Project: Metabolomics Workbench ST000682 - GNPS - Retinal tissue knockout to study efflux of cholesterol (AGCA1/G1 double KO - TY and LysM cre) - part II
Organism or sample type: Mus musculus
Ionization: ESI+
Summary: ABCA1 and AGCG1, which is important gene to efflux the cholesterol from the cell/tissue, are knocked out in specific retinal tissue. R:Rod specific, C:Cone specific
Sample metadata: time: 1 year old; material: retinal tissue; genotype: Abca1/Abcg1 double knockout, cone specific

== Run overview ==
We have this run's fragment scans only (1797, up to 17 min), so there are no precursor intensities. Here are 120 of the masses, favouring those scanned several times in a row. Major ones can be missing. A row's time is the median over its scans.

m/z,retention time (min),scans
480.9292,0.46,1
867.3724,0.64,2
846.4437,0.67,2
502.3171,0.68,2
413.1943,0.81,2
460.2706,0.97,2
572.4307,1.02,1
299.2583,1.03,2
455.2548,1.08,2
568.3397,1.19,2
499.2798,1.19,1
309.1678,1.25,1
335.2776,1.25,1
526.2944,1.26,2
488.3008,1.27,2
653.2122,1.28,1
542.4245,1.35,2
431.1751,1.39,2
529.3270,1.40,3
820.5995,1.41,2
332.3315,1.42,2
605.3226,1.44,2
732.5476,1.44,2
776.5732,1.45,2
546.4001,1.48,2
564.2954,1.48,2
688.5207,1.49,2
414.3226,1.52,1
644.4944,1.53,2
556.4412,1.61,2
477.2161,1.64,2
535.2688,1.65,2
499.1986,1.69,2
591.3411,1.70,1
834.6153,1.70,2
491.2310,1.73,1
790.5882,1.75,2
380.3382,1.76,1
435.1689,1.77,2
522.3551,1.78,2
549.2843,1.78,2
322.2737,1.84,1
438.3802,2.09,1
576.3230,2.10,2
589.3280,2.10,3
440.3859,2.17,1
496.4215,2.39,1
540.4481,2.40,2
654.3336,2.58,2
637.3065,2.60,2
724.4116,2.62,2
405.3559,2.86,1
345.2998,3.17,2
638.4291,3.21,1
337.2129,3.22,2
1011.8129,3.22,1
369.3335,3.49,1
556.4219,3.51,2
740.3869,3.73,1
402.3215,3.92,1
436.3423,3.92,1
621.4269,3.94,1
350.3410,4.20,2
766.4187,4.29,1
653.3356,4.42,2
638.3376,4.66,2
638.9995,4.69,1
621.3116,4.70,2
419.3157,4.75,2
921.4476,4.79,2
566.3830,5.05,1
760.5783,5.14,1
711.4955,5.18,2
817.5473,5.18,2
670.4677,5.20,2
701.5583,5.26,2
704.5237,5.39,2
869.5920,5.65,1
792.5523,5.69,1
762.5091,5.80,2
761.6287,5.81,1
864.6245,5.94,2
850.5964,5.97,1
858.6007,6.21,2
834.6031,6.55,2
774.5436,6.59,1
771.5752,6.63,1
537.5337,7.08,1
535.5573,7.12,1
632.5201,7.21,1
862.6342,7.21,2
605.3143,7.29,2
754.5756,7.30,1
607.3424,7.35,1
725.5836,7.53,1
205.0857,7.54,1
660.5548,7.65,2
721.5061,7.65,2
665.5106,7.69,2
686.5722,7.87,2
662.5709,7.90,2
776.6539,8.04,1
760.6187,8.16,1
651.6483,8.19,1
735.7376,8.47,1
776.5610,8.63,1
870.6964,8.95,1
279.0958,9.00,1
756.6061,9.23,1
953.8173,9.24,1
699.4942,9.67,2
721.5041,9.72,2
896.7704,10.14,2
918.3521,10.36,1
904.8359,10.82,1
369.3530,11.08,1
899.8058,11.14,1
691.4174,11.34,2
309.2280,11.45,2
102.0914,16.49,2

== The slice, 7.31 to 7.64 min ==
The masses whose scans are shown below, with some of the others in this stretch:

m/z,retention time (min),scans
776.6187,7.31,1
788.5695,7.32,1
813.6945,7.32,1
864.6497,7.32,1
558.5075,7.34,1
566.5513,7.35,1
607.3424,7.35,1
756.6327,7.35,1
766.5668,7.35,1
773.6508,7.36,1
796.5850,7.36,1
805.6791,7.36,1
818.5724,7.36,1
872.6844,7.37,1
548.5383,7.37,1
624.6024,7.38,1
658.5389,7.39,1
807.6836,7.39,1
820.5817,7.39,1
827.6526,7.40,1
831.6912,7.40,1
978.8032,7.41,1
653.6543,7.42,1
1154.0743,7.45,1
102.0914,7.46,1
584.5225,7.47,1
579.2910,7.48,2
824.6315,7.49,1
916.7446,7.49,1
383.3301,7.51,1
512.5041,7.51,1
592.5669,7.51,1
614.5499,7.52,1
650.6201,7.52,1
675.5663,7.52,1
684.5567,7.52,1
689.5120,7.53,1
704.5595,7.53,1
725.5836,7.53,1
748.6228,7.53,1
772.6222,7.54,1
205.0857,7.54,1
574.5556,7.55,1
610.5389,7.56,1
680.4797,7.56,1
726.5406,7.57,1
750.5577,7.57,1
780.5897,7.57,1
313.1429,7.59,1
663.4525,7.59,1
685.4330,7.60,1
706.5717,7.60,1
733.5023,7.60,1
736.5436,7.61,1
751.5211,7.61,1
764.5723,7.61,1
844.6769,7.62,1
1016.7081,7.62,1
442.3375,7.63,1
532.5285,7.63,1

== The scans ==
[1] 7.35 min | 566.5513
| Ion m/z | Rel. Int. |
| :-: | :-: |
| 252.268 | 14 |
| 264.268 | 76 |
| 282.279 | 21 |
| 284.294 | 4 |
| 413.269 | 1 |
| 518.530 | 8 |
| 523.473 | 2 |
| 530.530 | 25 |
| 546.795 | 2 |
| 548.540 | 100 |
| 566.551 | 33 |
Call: ceramide; Cer 18:1;O2/18:0; C36H71NO3; [M+H]+.
Annotated peaks: m/z 252.268 C17H34N+; m/z 264.268 C18H34N+; m/z 282.279 C18H36NO+; m/z 518.530 C35H68NO+ loss of CH4O2; m/z 530.530 C36H68NO+ loss of 2 H2O; m/z 548.540 C36H70NO2+ loss of H2O; m/z 566.551 C36H72NO3+ precursor

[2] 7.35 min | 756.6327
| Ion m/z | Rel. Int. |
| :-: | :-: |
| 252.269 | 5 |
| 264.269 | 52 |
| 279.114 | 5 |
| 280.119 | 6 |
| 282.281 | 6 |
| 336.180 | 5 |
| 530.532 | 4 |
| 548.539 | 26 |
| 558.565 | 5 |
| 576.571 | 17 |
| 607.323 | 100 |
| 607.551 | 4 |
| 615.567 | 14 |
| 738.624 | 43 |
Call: Lipid: HexCer 18:1;O2/20:0 (C44H85NO8, [M+H]+). Double-bond positions are not determined.
Annotated peaks: m/z 252.269 C17H34N+; m/z 264.269 C18H34N+; m/z 280.119 C14H18NO5+; m/z 282.281 C18H36NO+; m/z 336.180 C18H26NO5+; m/z 530.532 C36H68NO+; m/z 548.539 C36H70NO2+; m/z 576.571 C38H74NO2+; m/z 738.624 C44H84NO7+ loss of H2O

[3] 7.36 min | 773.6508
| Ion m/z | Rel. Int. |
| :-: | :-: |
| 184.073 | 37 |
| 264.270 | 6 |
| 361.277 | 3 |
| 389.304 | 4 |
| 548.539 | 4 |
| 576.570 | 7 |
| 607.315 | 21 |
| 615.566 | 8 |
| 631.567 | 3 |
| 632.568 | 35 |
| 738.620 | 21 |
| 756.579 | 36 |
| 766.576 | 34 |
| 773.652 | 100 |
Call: Fragments are those of a sphingomyelin. Mass fits SM 39:1;O2, C44H89N2O6P, as [M+H]+.
Annotated peaks: m/z 184.073 C5H15NO4P+; m/z 264.270 C18H34N+; m/z 389.304 C25H41O3+; m/z 548.539 C36H70NO2+; m/z 576.570 C38H74NO2+; m/z 738.620 C44H85NO5P+ loss of H2O + NH3; m/z 773.652 C44H90N2O6P+ precursor

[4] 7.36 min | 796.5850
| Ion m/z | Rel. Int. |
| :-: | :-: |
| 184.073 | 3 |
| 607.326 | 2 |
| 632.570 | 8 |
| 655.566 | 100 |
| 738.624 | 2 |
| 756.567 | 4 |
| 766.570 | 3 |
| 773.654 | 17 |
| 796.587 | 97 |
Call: [M+H]+ of PE 40:4, C45H82NO8P (rule-based lipid annotation). Sum composition; the individual chains are not resolved.
Annotated peaks: m/z 655.566 C43H75O4+; m/z 796.587 C45H83NO8P+ precursor

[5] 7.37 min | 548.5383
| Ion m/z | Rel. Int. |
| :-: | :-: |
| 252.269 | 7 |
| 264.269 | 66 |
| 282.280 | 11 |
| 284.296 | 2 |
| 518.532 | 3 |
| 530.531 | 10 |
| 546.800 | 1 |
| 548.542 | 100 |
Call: Appears at about the same time as scan 1, and together they fit one molecule, C36H71NO3, as [M+H]+ there and [M+H-H2O]+ here. The ion is then C36H70NO2+.
Annotated peaks: m/z 252.269 C17H34N+; m/z 264.269 C18H34N+; m/z 282.280 C18H36NO+; m/z 518.532 C35H68NO+ loss of CH2O; m/z 530.531 C36H68NO+ loss of H2O; m/z 548.542 C36H70NO2+ precursor

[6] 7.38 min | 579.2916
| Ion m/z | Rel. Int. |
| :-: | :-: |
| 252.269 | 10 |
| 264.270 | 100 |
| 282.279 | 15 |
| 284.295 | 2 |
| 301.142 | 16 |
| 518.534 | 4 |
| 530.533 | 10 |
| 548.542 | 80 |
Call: Best ion formula, uncertain: C32H44NaO8+. A better scan would help confirm this. Much of the strong signal is not assigned to this ion.

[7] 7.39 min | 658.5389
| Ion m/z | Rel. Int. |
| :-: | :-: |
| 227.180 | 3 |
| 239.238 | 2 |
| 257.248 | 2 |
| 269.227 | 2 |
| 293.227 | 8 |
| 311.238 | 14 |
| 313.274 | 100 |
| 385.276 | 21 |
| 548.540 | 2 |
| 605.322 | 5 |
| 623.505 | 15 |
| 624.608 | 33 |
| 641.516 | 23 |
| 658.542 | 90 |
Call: Fragments are those of a diacylglycerol. Mass fits DG 16:0_22:6, C41H68O5, as [M+NH4]+. Chain lengths come from the fragments; sn-positions and double-bond positions are open.
Annotated peaks: m/z 293.227 C22H29+; m/z 311.238 C22H31O+; m/z 313.274 C19H37O3+; m/z 385.276 C25H37O3+; m/z 623.505 C41H67O4+ loss of H2O + NH3; m/z 641.516 C41H69O5+ loss of NH3; m/z 658.542 C41H72NO5+ precursor

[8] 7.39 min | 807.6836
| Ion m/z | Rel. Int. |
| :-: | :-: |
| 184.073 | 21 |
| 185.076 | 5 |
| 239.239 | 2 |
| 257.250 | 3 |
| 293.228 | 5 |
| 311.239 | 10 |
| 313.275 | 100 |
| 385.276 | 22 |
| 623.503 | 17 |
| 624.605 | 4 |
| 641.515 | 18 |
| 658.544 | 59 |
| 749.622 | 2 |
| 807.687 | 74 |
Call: Best ion formula, uncertain: C53H91O5+.
Annotated peaks: m/z 313.275 C19H37O3+; m/z 385.276 C25H37O3+; m/z 623.503 C41H67O4+; m/z 641.515 C41H69O5+; m/z 807.687 C53H91O5+ precursor

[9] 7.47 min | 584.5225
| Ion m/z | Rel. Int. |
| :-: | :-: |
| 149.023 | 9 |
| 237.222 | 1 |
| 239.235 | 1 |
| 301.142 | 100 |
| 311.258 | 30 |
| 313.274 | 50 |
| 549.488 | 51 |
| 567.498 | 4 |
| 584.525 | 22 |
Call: Lipid: DG 16:0_16:1 (C35H66O5, [M+NH4]+).
Annotated peaks: m/z 311.258 C19H35O3+; m/z 313.274 C19H37O3+; m/z 549.488 C35H65O4+ loss of H2O + NH3; m/z 584.525 C35H70NO5+ precursor

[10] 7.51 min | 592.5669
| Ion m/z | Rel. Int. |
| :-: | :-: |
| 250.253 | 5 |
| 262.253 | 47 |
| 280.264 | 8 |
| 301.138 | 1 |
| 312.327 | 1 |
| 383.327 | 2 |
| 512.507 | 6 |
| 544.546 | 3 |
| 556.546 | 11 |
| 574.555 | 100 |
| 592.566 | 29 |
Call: Ion formula C38H74NO3+; adduct and structure open. (p = 1.00).
Annotated peaks: m/z 250.253 C17H32N+; m/z 262.253 C18H32N+; m/z 280.264 C18H34NO+; m/z 512.507 C32H66NO3+ loss of C6H8; m/z 556.546 C38H70NO+ loss of 2 H2O; m/z 574.555 C38H72NO2+ loss of H2O; m/z 592.566 C38H74NO3+ precursor

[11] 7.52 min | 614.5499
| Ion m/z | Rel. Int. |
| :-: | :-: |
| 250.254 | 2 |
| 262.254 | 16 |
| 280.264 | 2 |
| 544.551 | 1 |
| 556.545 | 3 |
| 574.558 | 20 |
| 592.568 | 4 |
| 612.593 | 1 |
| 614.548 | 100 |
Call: Likely formula C38H73NO3 ([M+Na]+, ion C38H73NNaO3+). (p = 0.95).
Annotated peaks: m/z 250.254 C17H32N+; m/z 262.254 C18H32N+; m/z 280.264 C18H34NO+; m/z 574.558 C38H72NO2+ loss of HNaO; m/z 614.548 C38H73NNaO3+ precursor

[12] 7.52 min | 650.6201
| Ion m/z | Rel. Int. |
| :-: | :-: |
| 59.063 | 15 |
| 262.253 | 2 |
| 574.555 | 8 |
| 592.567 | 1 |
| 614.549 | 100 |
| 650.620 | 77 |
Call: Likely inorganic or metal-containing ion. (p = 0.80)

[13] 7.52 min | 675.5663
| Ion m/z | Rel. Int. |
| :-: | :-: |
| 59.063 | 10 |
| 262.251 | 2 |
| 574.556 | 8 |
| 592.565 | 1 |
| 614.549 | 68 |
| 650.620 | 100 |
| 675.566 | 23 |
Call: Likely inorganic or metal-containing ion. (p = 0.80)

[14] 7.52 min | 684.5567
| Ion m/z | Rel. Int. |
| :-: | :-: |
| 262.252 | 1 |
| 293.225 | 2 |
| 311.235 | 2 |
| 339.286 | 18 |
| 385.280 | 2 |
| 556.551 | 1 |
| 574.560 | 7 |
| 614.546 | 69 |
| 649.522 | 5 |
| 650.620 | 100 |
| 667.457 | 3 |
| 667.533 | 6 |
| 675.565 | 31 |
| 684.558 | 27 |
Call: Ion formula C43H74NO5+; adduct and structure open. A better scan would help confirm this. Much of the strong signal is not assigned to this ion.

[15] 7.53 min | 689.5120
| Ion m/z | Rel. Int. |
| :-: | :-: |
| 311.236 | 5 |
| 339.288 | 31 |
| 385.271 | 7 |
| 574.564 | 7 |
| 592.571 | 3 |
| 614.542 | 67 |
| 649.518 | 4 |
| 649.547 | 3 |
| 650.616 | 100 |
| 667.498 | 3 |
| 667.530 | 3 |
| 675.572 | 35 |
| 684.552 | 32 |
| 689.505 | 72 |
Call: Likely inorganic or metal-containing ion. (p = 0.80)

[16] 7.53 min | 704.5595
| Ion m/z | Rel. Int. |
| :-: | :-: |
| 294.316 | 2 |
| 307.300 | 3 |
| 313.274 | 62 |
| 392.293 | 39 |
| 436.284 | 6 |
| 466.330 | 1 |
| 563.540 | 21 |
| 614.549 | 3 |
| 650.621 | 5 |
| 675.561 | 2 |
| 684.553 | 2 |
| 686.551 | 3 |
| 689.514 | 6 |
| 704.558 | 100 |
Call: Ion formula C39H79NO7P+; adduct and structure open. (p = 1.00). Likely class: Glycerophospholipids.
Annotated peaks: m/z 307.300 C21H39O+; m/z 313.274 C19H37O3+; m/z 392.293 C20H43NO4P+; m/z 436.284 C21H43NO6P+; m/z 563.540 C37H71O3+; m/z 686.551 C39H77NO6P+ loss of H2O; m/z 704.558 C39H79NO7P+ precursor

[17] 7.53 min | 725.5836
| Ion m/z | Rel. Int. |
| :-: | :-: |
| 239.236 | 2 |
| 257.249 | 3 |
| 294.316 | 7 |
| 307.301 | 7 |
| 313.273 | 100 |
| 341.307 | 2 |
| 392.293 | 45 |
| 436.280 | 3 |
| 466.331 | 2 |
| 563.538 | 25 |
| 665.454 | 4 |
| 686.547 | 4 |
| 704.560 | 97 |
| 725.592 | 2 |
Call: Best ion formula, uncertain: C45H77N2O5+. This ion alone may not settle the call. (p = 0.59).
Annotated peaks: m/z 294.316 C20H40N+; m/z 307.301 C21H39O+; m/z 313.273 C19H37O3+; m/z 563.538 C37H71O3+

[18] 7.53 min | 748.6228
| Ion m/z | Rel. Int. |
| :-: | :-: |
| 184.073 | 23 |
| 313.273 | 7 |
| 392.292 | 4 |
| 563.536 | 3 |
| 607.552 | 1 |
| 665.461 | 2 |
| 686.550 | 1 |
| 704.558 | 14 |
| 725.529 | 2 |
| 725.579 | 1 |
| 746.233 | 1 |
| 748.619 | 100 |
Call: ether phosphatidylcholine; PC O-34:0; C42H86NO7P; [M+H]+.
Annotated peaks: m/z 184.073 C5H15NO4P+; m/z 313.273 C19H37O3+; m/z 392.292 C20H43NO4P+; m/z 563.536 C37H71O3+; m/z 704.558 C39H79NO7P+ loss of C3H8; m/z 748.619 C42H87NO7P+ precursor

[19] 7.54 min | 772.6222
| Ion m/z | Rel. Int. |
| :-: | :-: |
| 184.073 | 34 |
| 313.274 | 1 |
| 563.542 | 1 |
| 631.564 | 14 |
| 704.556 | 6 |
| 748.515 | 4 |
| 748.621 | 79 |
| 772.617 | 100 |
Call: Best ion formula, uncertain: C44H87NO7P+.

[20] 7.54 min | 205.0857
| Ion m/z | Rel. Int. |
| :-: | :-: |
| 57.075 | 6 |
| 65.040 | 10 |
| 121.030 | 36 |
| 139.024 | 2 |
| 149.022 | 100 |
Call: Ion formula C12H13O3+; adduct and structure open. Possibly formed in the source.

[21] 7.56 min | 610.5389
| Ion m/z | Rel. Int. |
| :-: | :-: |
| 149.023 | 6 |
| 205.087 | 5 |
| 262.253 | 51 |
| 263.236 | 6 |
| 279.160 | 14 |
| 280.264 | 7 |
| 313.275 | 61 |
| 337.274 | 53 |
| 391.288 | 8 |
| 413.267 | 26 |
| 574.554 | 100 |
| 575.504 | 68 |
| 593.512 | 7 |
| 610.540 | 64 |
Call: Ion formula C37H72NO5+; adduct and structure open. (p = 0.98).
Annotated peaks: m/z 149.023 C8H5O3+; m/z 205.087 C12H13O3+; m/z 262.253 C18H32N+; m/z 263.236 C18H31O+; m/z 279.160 C16H23O4+; m/z 280.264 C18H34NO+; m/z 313.275 C19H37O3+; m/z 337.274 C21H37O3+; m/z 575.504 C37H67O4+ loss of H2O + NH3; m/z 593.512 C37H69O5+ loss of NH3; m/z 610.540 C37H72NO5+ precursor

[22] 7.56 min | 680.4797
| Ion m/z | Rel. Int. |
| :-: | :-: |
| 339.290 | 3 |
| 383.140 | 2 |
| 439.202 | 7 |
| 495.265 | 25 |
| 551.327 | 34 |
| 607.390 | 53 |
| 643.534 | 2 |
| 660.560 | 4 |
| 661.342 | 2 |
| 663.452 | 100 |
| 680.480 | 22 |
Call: Tentatively Tris(2,4-di-tert-butylphenyl)phosphate, CC(C)(C)c1ccc(OP(=O)(Oc2ccc(C(C)(C)C)cc2C(C)(C)C)Oc2ccc(C(C)(C)C)cc2C(C)(C)C)c(C(C)(C)C)c1 (C42H63O4P, [M+NH4]+). (p = 0.53). Likely class: Organic phosphoric acids and derivatives.
Annotated peaks: m/z 439.202 C26H32O4P+; m/z 495.265 C30H40O4P+; m/z 551.327 C34H48O4P+; m/z 607.390 C38H56O4P+ loss of C4H11N; m/z 663.452 C42H64O4P+ loss of NH3; m/z 680.480 C42H67NO4P+ precursor
Chance of each structure for C42H63O4P [M+NH4]+: Tris(2,4-di-tert-butylphenyl)phosphate, CC(C)(C)c1ccc(OP(=O)(Oc2ccc(C(C)(C)C)cc2C(C)(C)C)Oc2ccc(C(C)(C)C)cc2C(C)(C)C)c(C(C)(C)C)c1 (53%); tris(3,5-ditert-butylphenyl) phosphate, CC(C)(C)c1cc(OP(=O)(Oc2cc(C(C)(C)C)cc(C(C)(C)C)c2)Oc2cc(C(C)(C)C)cc(C(C)(C)C)c2)cc(C(C)(C)C)c1 (4%); not listed (43%)

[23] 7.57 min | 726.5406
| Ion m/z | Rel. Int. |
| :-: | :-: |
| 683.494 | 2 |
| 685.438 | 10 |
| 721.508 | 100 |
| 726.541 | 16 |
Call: Best ion formula, uncertain: C39H78NNaO7P+. A better scan would help confirm this. Much of the strong signal is not assigned to this ion.

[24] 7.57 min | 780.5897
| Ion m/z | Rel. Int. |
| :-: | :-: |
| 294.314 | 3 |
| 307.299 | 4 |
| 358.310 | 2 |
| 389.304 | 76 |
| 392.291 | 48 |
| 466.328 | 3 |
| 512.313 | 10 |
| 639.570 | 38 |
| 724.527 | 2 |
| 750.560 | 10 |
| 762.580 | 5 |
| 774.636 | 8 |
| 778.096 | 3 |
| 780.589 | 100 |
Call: A weak lead: PE O-40:5, C45H82NO7P, [M+H]+. (p = 0.52).
Annotated peaks: m/z 307.299 C21H39O+; m/z 389.304 C25H41O3+; m/z 392.291 C20H43NO4P+; m/z 512.313 C27H47NO6P+; m/z 639.570 C43H75O3+; m/z 750.560 C44H79O7P+•; m/z 762.580 C45H81NO6P+ loss of H2O; m/z 780.589 C45H83NO7P+ precursor

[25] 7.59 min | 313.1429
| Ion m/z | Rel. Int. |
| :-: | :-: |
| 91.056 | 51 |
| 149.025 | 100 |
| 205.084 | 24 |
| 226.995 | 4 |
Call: Best ion formula, uncertain: C19H21O4+. A better scan would help confirm this. Much of the strong signal is not assigned to this ion.

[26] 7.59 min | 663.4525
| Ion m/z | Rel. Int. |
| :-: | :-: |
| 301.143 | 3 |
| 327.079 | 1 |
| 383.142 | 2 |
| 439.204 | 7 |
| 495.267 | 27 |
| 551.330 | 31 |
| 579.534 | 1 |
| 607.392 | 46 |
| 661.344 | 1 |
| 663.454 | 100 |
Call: Appears at about the same time as scan 22, and together they fit one molecule, C42H63O4P, as [M+NH4]+ there and [M+H]+ here. Level 2: Tris(2,4-di-tert-butylphenyl)phosphate | C42H63O4P | [M+H]+ | CC(C)(C)c1ccc(OP(=O)(Oc2ccc(C(C)(C)C)cc2C(C)(C)C)Oc2ccc(C(C)(C)C)cc2C(C)(C)C)c(C(C)(C)C)c1 No standard was run, so an isomer is possible. Compound class: Organic acids and derivatives > Organic phosphoric acids and derivatives.
Annotated peaks: m/z 383.142 C22H24O4P+; m/z 439.204 C26H32O4P+; m/z 495.267 C30H40O4P+; m/z 551.330 C34H48O4P+; m/z 607.392 C38H56O4P+ loss of C4H8; m/z 663.454 C42H64O4P+ precursor

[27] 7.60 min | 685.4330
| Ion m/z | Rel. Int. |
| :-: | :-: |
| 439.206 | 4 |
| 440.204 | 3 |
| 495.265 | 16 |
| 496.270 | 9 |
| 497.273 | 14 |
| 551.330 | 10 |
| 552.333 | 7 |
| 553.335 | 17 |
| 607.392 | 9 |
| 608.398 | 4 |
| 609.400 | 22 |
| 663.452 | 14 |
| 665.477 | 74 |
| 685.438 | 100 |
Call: Elutes with scan 26, and the two masses fit one molecule, C42H63O4P, as [M+H]+ there and [M+Na]+ here. That would make the ion C42H63NaO4P+.

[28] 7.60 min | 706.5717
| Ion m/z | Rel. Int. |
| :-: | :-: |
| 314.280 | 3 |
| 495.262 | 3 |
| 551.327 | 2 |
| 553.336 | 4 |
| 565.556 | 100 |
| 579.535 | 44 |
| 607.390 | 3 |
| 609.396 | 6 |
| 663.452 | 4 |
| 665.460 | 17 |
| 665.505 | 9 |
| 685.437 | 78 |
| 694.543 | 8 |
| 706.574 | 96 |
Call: Best ion formula, uncertain: C39H81NO7P+. (p = 0.83). Likely class: Glycerophospholipids.
Annotated peaks: m/z 565.556 C37H73O3+; m/z 579.535 C37H71O4+; m/z 706.574 C39H81NO7P+ precursor

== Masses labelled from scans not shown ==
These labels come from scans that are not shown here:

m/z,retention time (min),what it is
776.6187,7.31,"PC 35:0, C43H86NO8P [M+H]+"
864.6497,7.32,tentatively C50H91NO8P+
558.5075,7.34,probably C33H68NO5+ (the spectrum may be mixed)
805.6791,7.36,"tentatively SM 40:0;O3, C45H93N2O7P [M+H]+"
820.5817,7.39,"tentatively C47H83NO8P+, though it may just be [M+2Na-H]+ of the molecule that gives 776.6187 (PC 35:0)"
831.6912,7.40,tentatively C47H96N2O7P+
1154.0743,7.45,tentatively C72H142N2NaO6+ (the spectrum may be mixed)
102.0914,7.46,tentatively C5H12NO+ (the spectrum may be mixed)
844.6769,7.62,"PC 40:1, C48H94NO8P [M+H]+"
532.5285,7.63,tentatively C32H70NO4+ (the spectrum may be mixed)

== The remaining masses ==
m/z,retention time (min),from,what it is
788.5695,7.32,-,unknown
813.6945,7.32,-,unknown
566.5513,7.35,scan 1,"Cer 18:1;O2/18:0, C36H71NO3 [M+H]+"
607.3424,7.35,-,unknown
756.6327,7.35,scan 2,"HexCer 18:1;O2/20:0, C44H85NO8 [M+H]+"
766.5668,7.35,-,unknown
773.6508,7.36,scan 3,"SM 39:1;O2, C44H89N2O6P [M+H]+"
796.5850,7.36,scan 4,"PE 40:4, C45H82NO8P [M+H]+"
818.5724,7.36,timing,probably [M+Na]+ of the molecule that gives 796.5850 (PE 40:4)
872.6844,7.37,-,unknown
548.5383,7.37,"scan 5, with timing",probably [M+H-H2O]+ of the molecule that gives 566.5513 (Cer 18:1;O2/18:0)
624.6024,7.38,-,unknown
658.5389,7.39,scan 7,"DG 16:0_22:6, C41H68O5 [M+NH4]+"
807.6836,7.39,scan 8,tentatively C53H91O5+
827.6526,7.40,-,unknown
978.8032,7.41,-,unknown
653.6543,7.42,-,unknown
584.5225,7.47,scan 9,"DG 16:0_16:1, C35H66O5 [M+NH4]+"
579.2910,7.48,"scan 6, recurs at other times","tentatively C32H44NaO8+ (the spectrum may be mixed) (perhaps background, or a peak's tail)"
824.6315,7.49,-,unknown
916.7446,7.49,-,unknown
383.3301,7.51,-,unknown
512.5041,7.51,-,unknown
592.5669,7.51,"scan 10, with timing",probably [M+H]+ of the molecule that gives 614.5499 (C38H73NO3)
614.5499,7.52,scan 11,probably C38H73NO3 [M+Na]+
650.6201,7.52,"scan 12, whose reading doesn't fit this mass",unknown
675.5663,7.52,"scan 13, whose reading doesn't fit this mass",unknown
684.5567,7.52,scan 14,probably C43H74NO5+ (the spectrum may be mixed)
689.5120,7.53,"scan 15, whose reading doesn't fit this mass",unknown
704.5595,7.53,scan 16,C39H79NO7P+
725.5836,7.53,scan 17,tentatively C45H77N2O5+
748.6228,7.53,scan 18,"PC O-34:0, C42H86NO7P [M+H]+"
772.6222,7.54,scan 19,tentatively C44H87NO7P+
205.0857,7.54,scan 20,probably C12H13O3+
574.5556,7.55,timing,probably [M+H-H2O]+ of the molecule that gives 614.5499 (C38H73NO3)
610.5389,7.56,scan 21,C37H72NO5+
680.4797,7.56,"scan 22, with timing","probably [M+NH4]+ of the molecule that gives 663.4525 (putatively Tris(2,4-di-tert-butylphenyl)phosphate), usually a lab contaminant"
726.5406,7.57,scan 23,tentatively C39H78NNaO7P+ (the spectrum may be mixed)
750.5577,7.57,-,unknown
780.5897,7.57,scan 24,"tentatively PE O-40:5, C45H82NO7P [M+H]+"
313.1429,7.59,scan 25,tentatively C19H21O4+ (the spectrum may be mixed)
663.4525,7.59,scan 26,"putatively Tris(2,4-di-tert-butylphenyl)phosphate, C42H63O4P [M+H]+, usually a lab contaminant"
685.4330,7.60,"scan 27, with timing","probably [M+Na]+ of the molecule that gives 663.4525 (putatively Tris(2,4-di-tert-butylphenyl)phosphate), usually a lab contaminant"
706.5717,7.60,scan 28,tentatively C39H81NO7P+
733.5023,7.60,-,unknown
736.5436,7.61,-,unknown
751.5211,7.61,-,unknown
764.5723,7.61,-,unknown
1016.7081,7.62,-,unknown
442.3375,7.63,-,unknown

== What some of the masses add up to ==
- At 7.35 min, 2 masses probably come from one molecule, Cer 18:1;O2/18:0 (C36H71NO3): 566.5513 [M+H]+ and 548.5383 [M+H-H2O]+.
- At 7.36 min, 2 masses probably come from one molecule, PE 40:4 (C45H82NO8P): 796.5850 [M+H]+ and 818.5724 [M+Na]+.
- At 7.52 min, 3 masses probably come from one molecule, C38H73NO3: 614.5499 [M+Na]+, 592.5669 [M+H]+ and 574.5556 [M+H-H2O]+.
- At 7.59 min, 3 masses probably come from one molecule, putatively Tris(2,4-di-tert-butylphenyl)phosphate (C42H63O4P), usually a lab contaminant: 663.4525 [M+H]+, 685.4330 [M+Na]+ and 680.4797 [M+NH4]+.